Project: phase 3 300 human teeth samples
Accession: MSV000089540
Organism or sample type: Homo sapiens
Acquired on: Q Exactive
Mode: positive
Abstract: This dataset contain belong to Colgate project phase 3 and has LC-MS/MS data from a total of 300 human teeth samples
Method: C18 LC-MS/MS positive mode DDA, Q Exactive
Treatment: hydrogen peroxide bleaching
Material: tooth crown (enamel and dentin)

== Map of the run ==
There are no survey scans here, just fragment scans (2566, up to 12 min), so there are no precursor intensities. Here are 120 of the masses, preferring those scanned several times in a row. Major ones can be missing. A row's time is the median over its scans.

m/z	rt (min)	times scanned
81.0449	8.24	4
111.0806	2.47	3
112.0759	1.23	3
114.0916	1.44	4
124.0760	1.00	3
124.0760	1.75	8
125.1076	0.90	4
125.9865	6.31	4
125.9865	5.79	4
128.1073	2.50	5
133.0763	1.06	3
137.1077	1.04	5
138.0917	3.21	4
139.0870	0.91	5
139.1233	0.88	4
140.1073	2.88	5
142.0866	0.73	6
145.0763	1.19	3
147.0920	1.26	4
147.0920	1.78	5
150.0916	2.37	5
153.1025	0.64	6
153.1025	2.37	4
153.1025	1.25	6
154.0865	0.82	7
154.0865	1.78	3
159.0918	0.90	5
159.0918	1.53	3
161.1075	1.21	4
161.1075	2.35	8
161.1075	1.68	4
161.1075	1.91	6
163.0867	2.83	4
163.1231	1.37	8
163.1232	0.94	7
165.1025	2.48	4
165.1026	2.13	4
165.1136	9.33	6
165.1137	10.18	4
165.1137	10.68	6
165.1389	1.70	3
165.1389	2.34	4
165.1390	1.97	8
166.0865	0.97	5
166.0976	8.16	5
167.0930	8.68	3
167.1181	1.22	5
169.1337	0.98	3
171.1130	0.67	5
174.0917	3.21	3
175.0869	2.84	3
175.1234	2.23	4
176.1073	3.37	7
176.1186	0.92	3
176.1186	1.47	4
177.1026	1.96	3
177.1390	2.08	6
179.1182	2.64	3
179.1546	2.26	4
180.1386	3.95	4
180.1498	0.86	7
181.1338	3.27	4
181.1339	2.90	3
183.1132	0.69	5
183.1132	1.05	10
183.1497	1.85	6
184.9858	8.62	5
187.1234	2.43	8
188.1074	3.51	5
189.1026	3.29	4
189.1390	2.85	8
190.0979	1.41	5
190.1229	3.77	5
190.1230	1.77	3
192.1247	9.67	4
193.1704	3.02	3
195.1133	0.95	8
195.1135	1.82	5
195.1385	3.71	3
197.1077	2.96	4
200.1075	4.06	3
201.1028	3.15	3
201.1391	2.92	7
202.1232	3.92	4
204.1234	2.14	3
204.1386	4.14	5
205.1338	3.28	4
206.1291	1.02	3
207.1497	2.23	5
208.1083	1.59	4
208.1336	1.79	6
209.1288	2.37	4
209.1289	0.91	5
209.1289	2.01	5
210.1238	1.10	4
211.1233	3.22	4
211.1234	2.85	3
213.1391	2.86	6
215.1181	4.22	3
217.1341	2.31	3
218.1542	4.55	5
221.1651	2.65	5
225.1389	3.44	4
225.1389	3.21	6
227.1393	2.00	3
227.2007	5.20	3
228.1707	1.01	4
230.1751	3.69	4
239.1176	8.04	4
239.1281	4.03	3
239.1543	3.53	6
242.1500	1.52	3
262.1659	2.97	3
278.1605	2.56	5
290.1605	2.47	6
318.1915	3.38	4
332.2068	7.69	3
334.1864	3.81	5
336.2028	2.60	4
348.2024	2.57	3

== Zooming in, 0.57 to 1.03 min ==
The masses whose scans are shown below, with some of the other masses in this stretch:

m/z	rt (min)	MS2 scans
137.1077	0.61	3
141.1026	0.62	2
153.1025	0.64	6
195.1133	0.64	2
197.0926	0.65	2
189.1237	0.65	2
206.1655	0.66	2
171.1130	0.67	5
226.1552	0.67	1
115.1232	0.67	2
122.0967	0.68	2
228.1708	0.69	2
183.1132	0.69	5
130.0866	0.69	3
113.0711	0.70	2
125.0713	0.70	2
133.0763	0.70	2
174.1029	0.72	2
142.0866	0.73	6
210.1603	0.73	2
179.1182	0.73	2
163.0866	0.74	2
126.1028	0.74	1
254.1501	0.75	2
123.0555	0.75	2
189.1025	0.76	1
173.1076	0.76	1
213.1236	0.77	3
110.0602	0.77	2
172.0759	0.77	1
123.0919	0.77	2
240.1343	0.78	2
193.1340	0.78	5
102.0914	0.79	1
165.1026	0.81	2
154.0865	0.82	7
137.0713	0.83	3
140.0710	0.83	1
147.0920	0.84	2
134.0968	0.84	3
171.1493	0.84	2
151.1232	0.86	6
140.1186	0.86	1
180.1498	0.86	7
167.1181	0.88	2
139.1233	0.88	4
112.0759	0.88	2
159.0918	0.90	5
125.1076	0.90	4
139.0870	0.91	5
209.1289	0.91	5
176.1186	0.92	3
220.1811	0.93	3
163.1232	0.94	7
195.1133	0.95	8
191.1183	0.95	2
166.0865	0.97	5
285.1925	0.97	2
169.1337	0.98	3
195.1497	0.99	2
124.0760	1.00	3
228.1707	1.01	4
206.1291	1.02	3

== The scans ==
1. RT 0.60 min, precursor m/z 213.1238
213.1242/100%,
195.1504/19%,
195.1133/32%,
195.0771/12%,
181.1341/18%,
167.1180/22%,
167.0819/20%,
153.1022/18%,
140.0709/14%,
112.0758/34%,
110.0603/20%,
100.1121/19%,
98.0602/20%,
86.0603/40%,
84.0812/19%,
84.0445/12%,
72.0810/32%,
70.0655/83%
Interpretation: Best ion formula, uncertain: C10H17N2O3+. (p = 0.90).
Peak assignments:
- 213.1242 precursor
- 195.1133 C10H15N2O2+ loss of H2O
- 167.1180 C9H15N2O+ loss of CH2O2
- 167.0819 C8H11N2O2+ loss of C2H6O
- 153.1022 C8H13N2O+ loss of C2H4O2
- 140.0709 C7H10NO2+ loss of C3H7NO
- 112.0758 C6H10NO+
- 110.0603 C6H8NO+
- 100.1121 C6H14N+
- 98.0602 C5H8NO+
- 86.0603 C4H8NO+
- 84.0812 C5H10N+
- 84.0445 C4H6NO+
- 72.0810 C4H10N+
- 70.0655 C4H8N+
Structure candidates for C10H16N2O3 [M+H]+, most likely first:
- staphyloamide B, CC(C)C1NC(=O)C2(O)CCCN2C1=O 13%
- not listed 87%

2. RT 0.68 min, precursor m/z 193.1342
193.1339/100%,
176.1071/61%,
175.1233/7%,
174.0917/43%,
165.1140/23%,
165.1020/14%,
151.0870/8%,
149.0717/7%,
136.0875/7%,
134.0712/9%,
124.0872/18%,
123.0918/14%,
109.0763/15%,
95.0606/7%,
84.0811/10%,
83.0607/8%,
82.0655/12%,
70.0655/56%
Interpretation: Best ion formula, uncertain: C11H17N2O+. (p = 0.75).
Peak assignments:
- 193.1339 precursor
- 176.1071 C11H14NO+ loss of NH3
- 175.1233 C11H15N2+ loss of H2O
- 165.1020 C9H13N2O+ loss of C2H4
- 151.0870 C8H11N2O+ loss of C3H6
- 149.0717 C8H9N2O+ loss of C3H8
- 123.0918 C7H11N2+ loss of C4H6O
- 109.0763 C6H9N2+ loss of C5H8O
- 95.0606 C5H7N2+ loss of C6H10O
- 84.0811 C5H10N+
- 83.0607 C4H7N2+
- 82.0655 C5H8N+
- 70.0655 C4H8N+

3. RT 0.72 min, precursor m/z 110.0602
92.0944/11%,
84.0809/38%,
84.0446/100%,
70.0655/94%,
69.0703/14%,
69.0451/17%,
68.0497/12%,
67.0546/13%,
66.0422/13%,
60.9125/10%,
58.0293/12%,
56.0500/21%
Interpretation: Composition C6H8NO+; not identified further. (p = 1.00).
Peak assignments:
- 84.0446 C4H6NO+ loss of C2H2
- 68.0497 C4H6N+ loss of C2H2O
- 67.0546 C5H7+ loss of HNCO
- 58.0293 C2H4NO+ loss of C4H4
- 56.0500 C3H6N+ loss of C3H2O

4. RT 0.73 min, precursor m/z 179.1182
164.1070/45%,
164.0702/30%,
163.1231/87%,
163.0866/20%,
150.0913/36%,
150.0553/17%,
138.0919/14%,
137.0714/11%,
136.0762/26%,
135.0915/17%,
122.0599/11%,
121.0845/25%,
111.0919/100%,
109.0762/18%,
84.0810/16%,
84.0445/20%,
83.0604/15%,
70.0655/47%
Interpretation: Best ion formula, uncertain: C10H15N2O+. Possibly formed in the source. (p = 0.76).
Peak assignments:
- 163.0866 C9H11N2O+ loss of CH4
- 150.0913 C9H12NO+ loss of CH3N
- 138.0919 C8H12NO+ loss of C2H3N
- 137.0714 C7H9N2O+ loss of C3H6
- 136.0762 C8H10NO+ loss of C2H5N
- 135.0915 C8H11N2+ loss of C2H4O
- 122.0599 C7H8NO+ loss of C3H7N
- 111.0919 C6H11N2+ loss of C4H4O
- 109.0762 C6H9N2+ loss of C4H6O
- 84.0810 C5H10N+ loss of C5H5NO
- 84.0445 C4H6NO+ loss of C6H9N
- 83.0604 C4H7N2+ loss of C6H8O
- 70.0655 C4H8N+

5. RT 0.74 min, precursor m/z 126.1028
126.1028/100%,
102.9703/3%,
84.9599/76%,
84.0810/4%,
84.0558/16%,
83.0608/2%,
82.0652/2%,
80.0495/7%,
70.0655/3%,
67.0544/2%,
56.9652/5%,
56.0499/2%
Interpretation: Best ion formula, uncertain: C6H12N3+.

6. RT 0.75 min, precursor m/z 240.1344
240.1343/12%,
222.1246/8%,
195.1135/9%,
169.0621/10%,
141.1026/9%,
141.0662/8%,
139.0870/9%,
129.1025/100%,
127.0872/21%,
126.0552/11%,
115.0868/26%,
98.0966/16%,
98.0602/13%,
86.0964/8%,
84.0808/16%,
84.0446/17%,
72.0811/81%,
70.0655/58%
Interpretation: Ion C11H18N3O3+, likely [M+H]+ of C11H17N3O3; structure open. (p = 0.76).
Peak assignments:
- 240.1343 precursor
- 222.1246 C11H16N3O2+ loss of H2O
- 195.1135 C10H15N2O2+ loss of CH3NO
- 169.0621 C7H9N2O3+ loss of C4H9N
- 141.1026 C7H13N2O+ loss of C4H5NO2
- 141.0662 C6H9N2O2+ loss of C5H9NO
- 139.0870 C7H11N2O+
- 129.1025 C6H13N2O+
- 127.0872 C6H11N2O+
- 126.0552 C6H8NO2+
- 115.0868 C5H11N2O+
- 98.0966 C6H12N+
- 98.0602 C5H8NO+
- 86.0964 C5H12N+
- 84.0808 C5H10N+
- 84.0446 C4H6NO+
- 72.0811 C4H10N+
- 70.0655 C4H8N+
Structure candidates for C11H17N3O3 [M+H]+, most likely first:
- O=C1CCC(C(=O)NCC(=O)N2CCCC2)N1 21%
- not listed 79%

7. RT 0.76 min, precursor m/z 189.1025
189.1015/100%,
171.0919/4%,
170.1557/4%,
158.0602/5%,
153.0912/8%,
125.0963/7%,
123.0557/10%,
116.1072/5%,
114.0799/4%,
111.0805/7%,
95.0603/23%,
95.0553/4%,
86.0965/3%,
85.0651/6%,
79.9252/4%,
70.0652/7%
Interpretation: Best ion formula, uncertain: C11H13N2O+. (p = 0.55).
Peak assignments:
- 189.1015 precursor
- 171.0919 C11H11N2+ loss of H2O
- 158.0602 C10H8NO+ loss of CH5N
- 123.0557 C6H7N2O+ loss of C5H6
- 111.0805 C7H11O+ loss of C4H2N2
- 95.0603 C5H7N2+ loss of C6H6O
- 85.0651 C5H9O+
- 70.0652 C4H8N+

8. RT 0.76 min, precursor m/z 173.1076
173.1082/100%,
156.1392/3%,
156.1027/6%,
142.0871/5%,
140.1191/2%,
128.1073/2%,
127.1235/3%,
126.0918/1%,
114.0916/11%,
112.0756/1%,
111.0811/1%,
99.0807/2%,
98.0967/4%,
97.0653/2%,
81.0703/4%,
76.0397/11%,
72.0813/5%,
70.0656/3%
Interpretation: Best ion formula, uncertain: C11H13N2+. Possibly formed in the source.

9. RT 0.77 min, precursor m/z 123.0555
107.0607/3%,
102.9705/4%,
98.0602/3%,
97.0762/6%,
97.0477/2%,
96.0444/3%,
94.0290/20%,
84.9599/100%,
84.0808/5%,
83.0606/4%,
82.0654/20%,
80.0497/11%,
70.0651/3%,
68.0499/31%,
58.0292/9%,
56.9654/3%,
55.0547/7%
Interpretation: Best ion formula, uncertain: C6H7N2O+. Some main peaks are unassigned, so the spectrum may be mixed.

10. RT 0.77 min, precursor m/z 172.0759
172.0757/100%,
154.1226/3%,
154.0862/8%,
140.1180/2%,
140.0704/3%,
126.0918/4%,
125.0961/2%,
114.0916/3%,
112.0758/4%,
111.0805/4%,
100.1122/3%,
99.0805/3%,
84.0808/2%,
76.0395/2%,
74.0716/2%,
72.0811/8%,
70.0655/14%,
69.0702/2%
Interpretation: Best ion formula, uncertain: C11H10NO+. This ion alone may not settle the call.

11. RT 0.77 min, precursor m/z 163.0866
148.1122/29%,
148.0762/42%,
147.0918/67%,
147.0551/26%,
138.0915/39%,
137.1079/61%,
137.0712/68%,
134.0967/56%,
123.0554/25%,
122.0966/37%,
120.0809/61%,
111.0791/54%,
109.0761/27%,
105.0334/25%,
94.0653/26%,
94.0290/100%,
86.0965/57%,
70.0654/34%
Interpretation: Composition C9H11N2O+; not identified further.

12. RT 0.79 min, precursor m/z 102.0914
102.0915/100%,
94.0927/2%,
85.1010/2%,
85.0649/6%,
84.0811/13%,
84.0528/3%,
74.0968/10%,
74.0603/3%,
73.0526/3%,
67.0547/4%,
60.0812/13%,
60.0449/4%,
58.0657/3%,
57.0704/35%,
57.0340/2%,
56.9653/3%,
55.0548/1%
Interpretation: Composition C5H12NO+; not identified further. (p = 1.00).
Peak assignments:
- 102.0915 precursor
- 85.0649 C5H9O+ loss of NH3
- 84.0811 C5H10N+ loss of H2O
- 74.0968 C4H12N+ loss of CO
- 74.0603 C3H8NO+ loss of C2H4
- 67.0547 C5H7+ loss of H2O + NH3
- 60.0812 C3H10N+ loss of C2H2O
- 60.0449 C2H6NO+ loss of C3H6
- 58.0657 C3H8N+ loss of C2H4O
- 57.0704 C4H9+ loss of CH3NO
- 57.0340 C3H5O+ loss of C2H7N
- 55.0548 C4H7+ loss of CH5NO

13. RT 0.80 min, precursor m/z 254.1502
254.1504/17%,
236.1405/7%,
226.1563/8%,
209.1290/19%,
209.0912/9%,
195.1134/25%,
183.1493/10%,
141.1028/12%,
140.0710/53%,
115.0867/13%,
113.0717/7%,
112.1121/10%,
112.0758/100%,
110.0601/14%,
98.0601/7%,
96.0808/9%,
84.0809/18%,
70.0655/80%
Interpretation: Ion C12H20N3O3+, likely [M+H]+ of C12H19N3O3; structure open. (p = 0.88). Likely class: Carboxylic acids and derivatives.
Peak assignments:
- 254.1504 precursor
- 236.1405 C12H18N3O2+ loss of H2O
- 226.1563 C11H20N3O2+ loss of CO
- 209.1290 C11H17N2O2+ loss of CH3NO
- 195.1134 C10H15N2O2+ loss of C2H5NO
- 183.1493 C10H19N2O+ loss of C2HNO2
- 141.1028 C7H13N2O+
- 140.0710 C7H10NO2+
- 115.0867 C5H11N2O+
- 113.0717 C5H9N2O+
- 112.1121 C7H14N+
- 112.0758 C6H10NO+
- 110.0601 C6H8NO+
- 98.0601 C5H8NO+
- 96.0808 C6H10N+
- 84.0809 C5H10N+
- 70.0655 C4H8N+
Structure candidates for C12H19N3O3 [M+H]+, most likely first:
- CC(=O)N1CCCC1C(=O)N1CCCC1C(N)=O 49%
- CC=C(NC(=O)C1CCCN1C(C)=O)C(=O)NC 3%
- not listed 48%

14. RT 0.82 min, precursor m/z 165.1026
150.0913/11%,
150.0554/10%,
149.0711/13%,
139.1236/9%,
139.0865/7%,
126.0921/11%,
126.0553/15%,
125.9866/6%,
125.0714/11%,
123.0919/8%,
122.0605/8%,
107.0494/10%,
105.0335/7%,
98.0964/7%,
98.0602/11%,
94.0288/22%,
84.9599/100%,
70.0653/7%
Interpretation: Best ion formula, uncertain: C9H13N2O+. Some main peaks are unassigned, so the spectrum may be mixed.

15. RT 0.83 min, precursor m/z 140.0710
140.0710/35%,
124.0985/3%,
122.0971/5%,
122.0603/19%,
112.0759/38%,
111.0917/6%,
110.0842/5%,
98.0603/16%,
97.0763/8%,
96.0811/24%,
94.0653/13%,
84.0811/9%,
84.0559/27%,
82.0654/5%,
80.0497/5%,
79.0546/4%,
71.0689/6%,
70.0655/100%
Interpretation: Composition C7H10NO2+; not identified further. (p = 0.99).
Peak assignments:
- 140.0710 precursor
- 122.0603 C7H8NO+ loss of H2O
- 112.0759 C6H10NO+ loss of CO
- 98.0603 C5H8NO+ loss of C2H2O
- 96.0811 C6H10N+ loss of CO2
- 94.0653 C6H8N+ loss of CH2O2
- 84.0811 C5H10N+ loss of C2O2
- 82.0654 C5H8N+ loss of C2H2O2
- 80.0497 C5H6N+ loss of C2H4O2
- 70.0655 C4H8N+ loss of C3H2O2

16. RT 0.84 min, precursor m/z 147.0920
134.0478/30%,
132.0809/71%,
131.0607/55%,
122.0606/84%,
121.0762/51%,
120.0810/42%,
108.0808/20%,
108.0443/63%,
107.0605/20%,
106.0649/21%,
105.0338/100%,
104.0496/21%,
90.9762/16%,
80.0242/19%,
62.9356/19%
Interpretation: Best ion formula, uncertain: C9H11N2+. Some main peaks are unassigned, so the spectrum may be mixed.

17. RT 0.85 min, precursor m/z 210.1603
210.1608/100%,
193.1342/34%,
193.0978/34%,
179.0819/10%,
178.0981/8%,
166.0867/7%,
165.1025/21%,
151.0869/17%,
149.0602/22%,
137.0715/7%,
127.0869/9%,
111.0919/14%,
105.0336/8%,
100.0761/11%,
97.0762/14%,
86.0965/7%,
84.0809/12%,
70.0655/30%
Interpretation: Best ion formula, uncertain: C11H20N3O+. A better scan would help confirm this. (p = 0.89).
Peak assignments:
- 210.1608 precursor
- 193.1342 C11H17N2O+ loss of NH3
- 165.1025 C9H13N2O+ loss of C2H7N
- 151.0869 C8H11N2O+ loss of C3H9N
- 137.0715 C7H9N2O+ loss of C4H11N
- 127.0869 C6H11N2O+ loss of C5H9N
- 111.0919 C6H11N2+ loss of C5H9NO
- 105.0336 C7H5O+
- 100.0761 C5H10NO+
- 97.0762 C5H9N2+
- 86.0965 C5H12N+
- 84.0809 C5H10N+
- 70.0655 C4H8N+

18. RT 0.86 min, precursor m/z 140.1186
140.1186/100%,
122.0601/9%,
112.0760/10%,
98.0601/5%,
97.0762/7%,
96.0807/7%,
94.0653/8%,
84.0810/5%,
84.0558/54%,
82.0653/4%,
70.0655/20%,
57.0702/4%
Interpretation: Ion C7H14N3+, likely [M+H]+ of C7H13N3; structure open. (p = 0.89).
Peak assignments:
- 140.1186 precursor
- 97.0762 C5H9N2+ loss of C2H5N
- 96.0807 C6H10N+ loss of CH4N2
- 94.0653 C6H8N+ loss of CH6N2
- 84.0810 C5H10N+ loss of C2H4N2
- 84.0558 C3H6N3+ loss of C4H8
- 82.0653 C5H8N+ loss of C2H6N2
- 70.0655 C4H8N+ loss of C3H6N2
- 57.0702 C4H9+ loss of C3H5N3

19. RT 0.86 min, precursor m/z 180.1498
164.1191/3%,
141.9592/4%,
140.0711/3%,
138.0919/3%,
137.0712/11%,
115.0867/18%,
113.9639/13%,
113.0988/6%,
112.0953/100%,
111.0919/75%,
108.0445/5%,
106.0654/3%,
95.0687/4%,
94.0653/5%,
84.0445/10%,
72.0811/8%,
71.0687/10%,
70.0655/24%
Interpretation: Composition C10H18N3+; not identified further. A better scan would help confirm this. Some main peaks are unassigned, so the spectrum may be mixed.

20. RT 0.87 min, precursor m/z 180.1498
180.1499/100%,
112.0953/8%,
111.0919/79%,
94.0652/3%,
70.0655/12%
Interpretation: Composition C10H18N3+; not identified further. (p = 0.99).
Peak assignments:
- 180.1499 precursor
- 111.0919 C6H11N2+ loss of C4H7N
- 94.0652 C6H8N+ loss of C4H10N2
- 70.0655 C4H8N+

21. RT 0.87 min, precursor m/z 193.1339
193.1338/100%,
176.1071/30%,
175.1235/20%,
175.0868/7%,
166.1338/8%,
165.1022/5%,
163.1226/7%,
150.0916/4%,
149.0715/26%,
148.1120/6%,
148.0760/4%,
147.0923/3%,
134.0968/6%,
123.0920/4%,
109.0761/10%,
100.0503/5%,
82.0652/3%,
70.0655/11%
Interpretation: Composition C11H17N2O+; not identified further. (p = 0.97).
Peak assignments:
- 193.1338 precursor
- 176.1071 C11H14NO+ loss of NH3
- 175.1235 C11H15N2+ loss of H2O
- 165.1022 C9H13N2O+ loss of C2H4
- 163.1226 C10H15N2+ loss of CH2O
- 150.0916 C9H12NO+ loss of C2H5N
- 149.0715 C8H9N2O+ loss of C3H8
- 148.1120 C10H14N+ loss of CH3NO
- 148.0760 C9H10NO+ loss of C2H7N
- 147.0923 C9H11N2+ loss of C2H6O
- 134.0968 C9H12N+ loss of C2H5NO
- 123.0920 C7H11N2+ loss of C4H6O
- 109.0761 C6H9N2+ loss of C5H8O
- 82.0652 C5H8N+
- 70.0655 C4H8N+

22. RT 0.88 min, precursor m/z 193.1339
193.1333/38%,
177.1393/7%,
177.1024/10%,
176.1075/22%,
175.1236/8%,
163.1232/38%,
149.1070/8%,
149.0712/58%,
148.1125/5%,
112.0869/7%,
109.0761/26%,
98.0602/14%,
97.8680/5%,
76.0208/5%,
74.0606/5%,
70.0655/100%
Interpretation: Composition C11H17N2O+; not identified further. (p = 0.98). Likely class: Carboxylic acids and derivatives.
Peak assignments:
- 193.1333 precursor
- 177.1024 C10H13N2O+ loss of CH4
- 176.1075 C11H14NO+ loss of NH3
- 175.1236 C11H15N2+ loss of H2O
- 163.1232 C10H15N2+ loss of CH2O
- 149.1070 C9H13N2+ loss of C2H4O
- 149.0712 C8H9N2O+ loss of C3H8
- 148.1125 C10H14N+ loss of CH3NO
- 109.0761 C6H9N2+ loss of C5H8O
- 98.0602 C5H8NO+ loss of C6H9N
- 74.0606 C3H8NO+
- 70.0655 C4H8N+

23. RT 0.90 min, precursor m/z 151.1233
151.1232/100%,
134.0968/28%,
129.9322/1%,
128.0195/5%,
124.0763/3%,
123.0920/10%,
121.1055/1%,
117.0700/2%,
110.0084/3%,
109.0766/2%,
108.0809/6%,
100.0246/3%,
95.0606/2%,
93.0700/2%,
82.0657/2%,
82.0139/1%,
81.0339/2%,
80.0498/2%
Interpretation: Composition C9H15N2+; not identified further. (p = 0.97).
Peak assignments:
- 151.1232 precursor
- 134.0968 C9H12N+ loss of NH3
- 123.0920 C7H11N2+ loss of C2H4
- 109.0766 C6H9N2+ loss of C3H6
- 108.0809 C7H10N+ loss of C2H5N
- 95.0606 C5H7N2+ loss of C4H8
- 93.0700 C7H9+ loss of C2H6N2
- 82.0657 C5H8N+ loss of C4H7N
- 80.0498 C5H6N+ loss of C4H9N

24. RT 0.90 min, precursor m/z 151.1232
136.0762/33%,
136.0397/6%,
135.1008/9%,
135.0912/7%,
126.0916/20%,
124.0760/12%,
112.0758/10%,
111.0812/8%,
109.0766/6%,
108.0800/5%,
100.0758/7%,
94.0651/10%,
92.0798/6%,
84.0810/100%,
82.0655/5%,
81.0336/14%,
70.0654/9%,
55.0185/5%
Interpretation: Best ion formula, uncertain: C9H15N2+. (p = 0.73).
Peak assignments:
- 135.0912 C8H11N2+ loss of CH4
- 109.0766 C6H9N2+ loss of C3H6
- 108.0800 C7H10N+ loss of C2H5N
- 94.0651 C6H8N+ loss of C3H7N
- 84.0810 C5H10N+ loss of C4H5N
- 82.0655 C5H8N+ loss of C4H7N
- 70.0654 C4H8N+ loss of C5H7N

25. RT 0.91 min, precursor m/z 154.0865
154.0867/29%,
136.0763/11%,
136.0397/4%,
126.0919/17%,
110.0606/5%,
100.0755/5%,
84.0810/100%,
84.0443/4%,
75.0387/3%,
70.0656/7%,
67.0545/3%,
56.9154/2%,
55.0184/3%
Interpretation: Composition C8H12NO2+; not identified further. (p = 1.00).
Peak assignments:
- 154.0867 precursor
- 136.0763 C8H10NO+ loss of H2O
- 126.0919 C7H12NO+ loss of CO
- 110.0606 C6H8NO+ loss of C2H4O
- 100.0755 C5H10NO+ loss of C3H2O
- 84.0810 C5H10N+ loss of C3H2O2
- 84.0443 C4H6NO+ loss of C4H6O
- 70.0656 C4H8N+ loss of C4H4O2

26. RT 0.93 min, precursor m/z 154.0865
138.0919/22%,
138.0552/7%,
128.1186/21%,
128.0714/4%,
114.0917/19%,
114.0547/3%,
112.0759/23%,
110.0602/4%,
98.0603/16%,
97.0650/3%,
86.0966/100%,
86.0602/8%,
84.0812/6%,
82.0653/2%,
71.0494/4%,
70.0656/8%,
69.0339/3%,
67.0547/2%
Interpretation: Composition C8H12NO2+; not identified further. (p = 0.96).
Peak assignments:
- 138.0552 C7H8NO2+ loss of CH4
- 112.0759 C6H10NO+ loss of C2H2O
- 110.0602 C6H8NO+ loss of C2H4O
- 98.0603 C5H8NO+ loss of C3H4O
- 86.0602 C4H8NO+ loss of C4H4O
- 84.0812 C5H10N+ loss of C3H2O2
- 71.0494 C4H7O+ loss of C4H5NO
- 70.0656 C4H8N+ loss of C4H4O2

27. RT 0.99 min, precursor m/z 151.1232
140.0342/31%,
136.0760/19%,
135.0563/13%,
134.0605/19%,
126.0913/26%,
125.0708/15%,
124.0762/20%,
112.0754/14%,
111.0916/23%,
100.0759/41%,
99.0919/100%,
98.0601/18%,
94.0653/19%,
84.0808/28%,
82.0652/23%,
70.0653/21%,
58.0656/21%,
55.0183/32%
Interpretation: Composition C9H15N2+; not identified further. Some main peaks are unassigned, so the spectrum may be mixed.

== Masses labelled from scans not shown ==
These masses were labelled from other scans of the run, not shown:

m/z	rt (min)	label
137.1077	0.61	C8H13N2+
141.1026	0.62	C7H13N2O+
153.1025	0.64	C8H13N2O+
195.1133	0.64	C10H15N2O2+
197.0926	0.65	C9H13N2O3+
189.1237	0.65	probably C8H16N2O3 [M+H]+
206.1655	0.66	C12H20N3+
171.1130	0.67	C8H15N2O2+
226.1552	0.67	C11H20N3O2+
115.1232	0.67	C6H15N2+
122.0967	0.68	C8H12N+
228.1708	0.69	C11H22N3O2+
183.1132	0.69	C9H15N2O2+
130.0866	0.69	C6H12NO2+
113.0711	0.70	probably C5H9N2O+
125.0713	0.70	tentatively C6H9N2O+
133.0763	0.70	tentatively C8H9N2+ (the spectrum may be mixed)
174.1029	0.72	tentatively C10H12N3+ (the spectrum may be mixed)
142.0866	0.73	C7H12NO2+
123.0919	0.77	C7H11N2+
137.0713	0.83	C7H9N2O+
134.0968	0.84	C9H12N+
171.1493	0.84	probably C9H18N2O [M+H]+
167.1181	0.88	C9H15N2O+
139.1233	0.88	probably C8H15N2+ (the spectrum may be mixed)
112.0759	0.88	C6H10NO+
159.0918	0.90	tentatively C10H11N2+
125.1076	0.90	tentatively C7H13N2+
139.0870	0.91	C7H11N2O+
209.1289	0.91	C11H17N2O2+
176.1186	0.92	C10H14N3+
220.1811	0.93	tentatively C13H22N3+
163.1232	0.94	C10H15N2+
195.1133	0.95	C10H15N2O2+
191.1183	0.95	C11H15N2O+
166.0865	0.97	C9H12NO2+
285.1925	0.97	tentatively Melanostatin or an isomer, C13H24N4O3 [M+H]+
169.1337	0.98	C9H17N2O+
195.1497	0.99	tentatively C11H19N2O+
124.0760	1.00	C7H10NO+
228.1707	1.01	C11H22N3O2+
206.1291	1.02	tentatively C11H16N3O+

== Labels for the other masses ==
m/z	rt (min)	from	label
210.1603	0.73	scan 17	tentatively C11H20N3O+
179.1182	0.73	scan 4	tentatively C10H15N2O+
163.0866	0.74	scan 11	probably C9H11N2O+
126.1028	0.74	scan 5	tentatively C6H12N3+
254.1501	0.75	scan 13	probably C12H19N3O3 [M+H]+
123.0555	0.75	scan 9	tentatively C6H7N2O+ (the spectrum may be mixed)
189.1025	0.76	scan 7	tentatively C11H13N2O+
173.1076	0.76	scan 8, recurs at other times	tentatively C11H13N2+ (perhaps background, or a peak's tail)
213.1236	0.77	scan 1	tentatively C10H17N2O3+
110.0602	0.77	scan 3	C6H8NO+
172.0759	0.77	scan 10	tentatively C11H10NO+
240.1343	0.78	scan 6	probably C11H17N3O3 [M+H]+
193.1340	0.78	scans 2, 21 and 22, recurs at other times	tentatively C11H17N2O+ (perhaps background, or a peak's tail)
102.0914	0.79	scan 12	C5H12NO+
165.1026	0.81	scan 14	tentatively C9H13N2O+ (the spectrum may be mixed)
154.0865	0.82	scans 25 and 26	C8H12NO2+
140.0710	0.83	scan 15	C7H10NO2+
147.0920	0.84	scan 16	tentatively C9H11N2+ (the spectrum may be mixed)
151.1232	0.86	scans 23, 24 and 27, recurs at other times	C9H15N2+ (perhaps background, or a peak's tail)
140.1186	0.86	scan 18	probably C7H13N3 [M+H]+
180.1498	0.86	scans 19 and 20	probably C10H18N3+ (the spectrum may be mixed)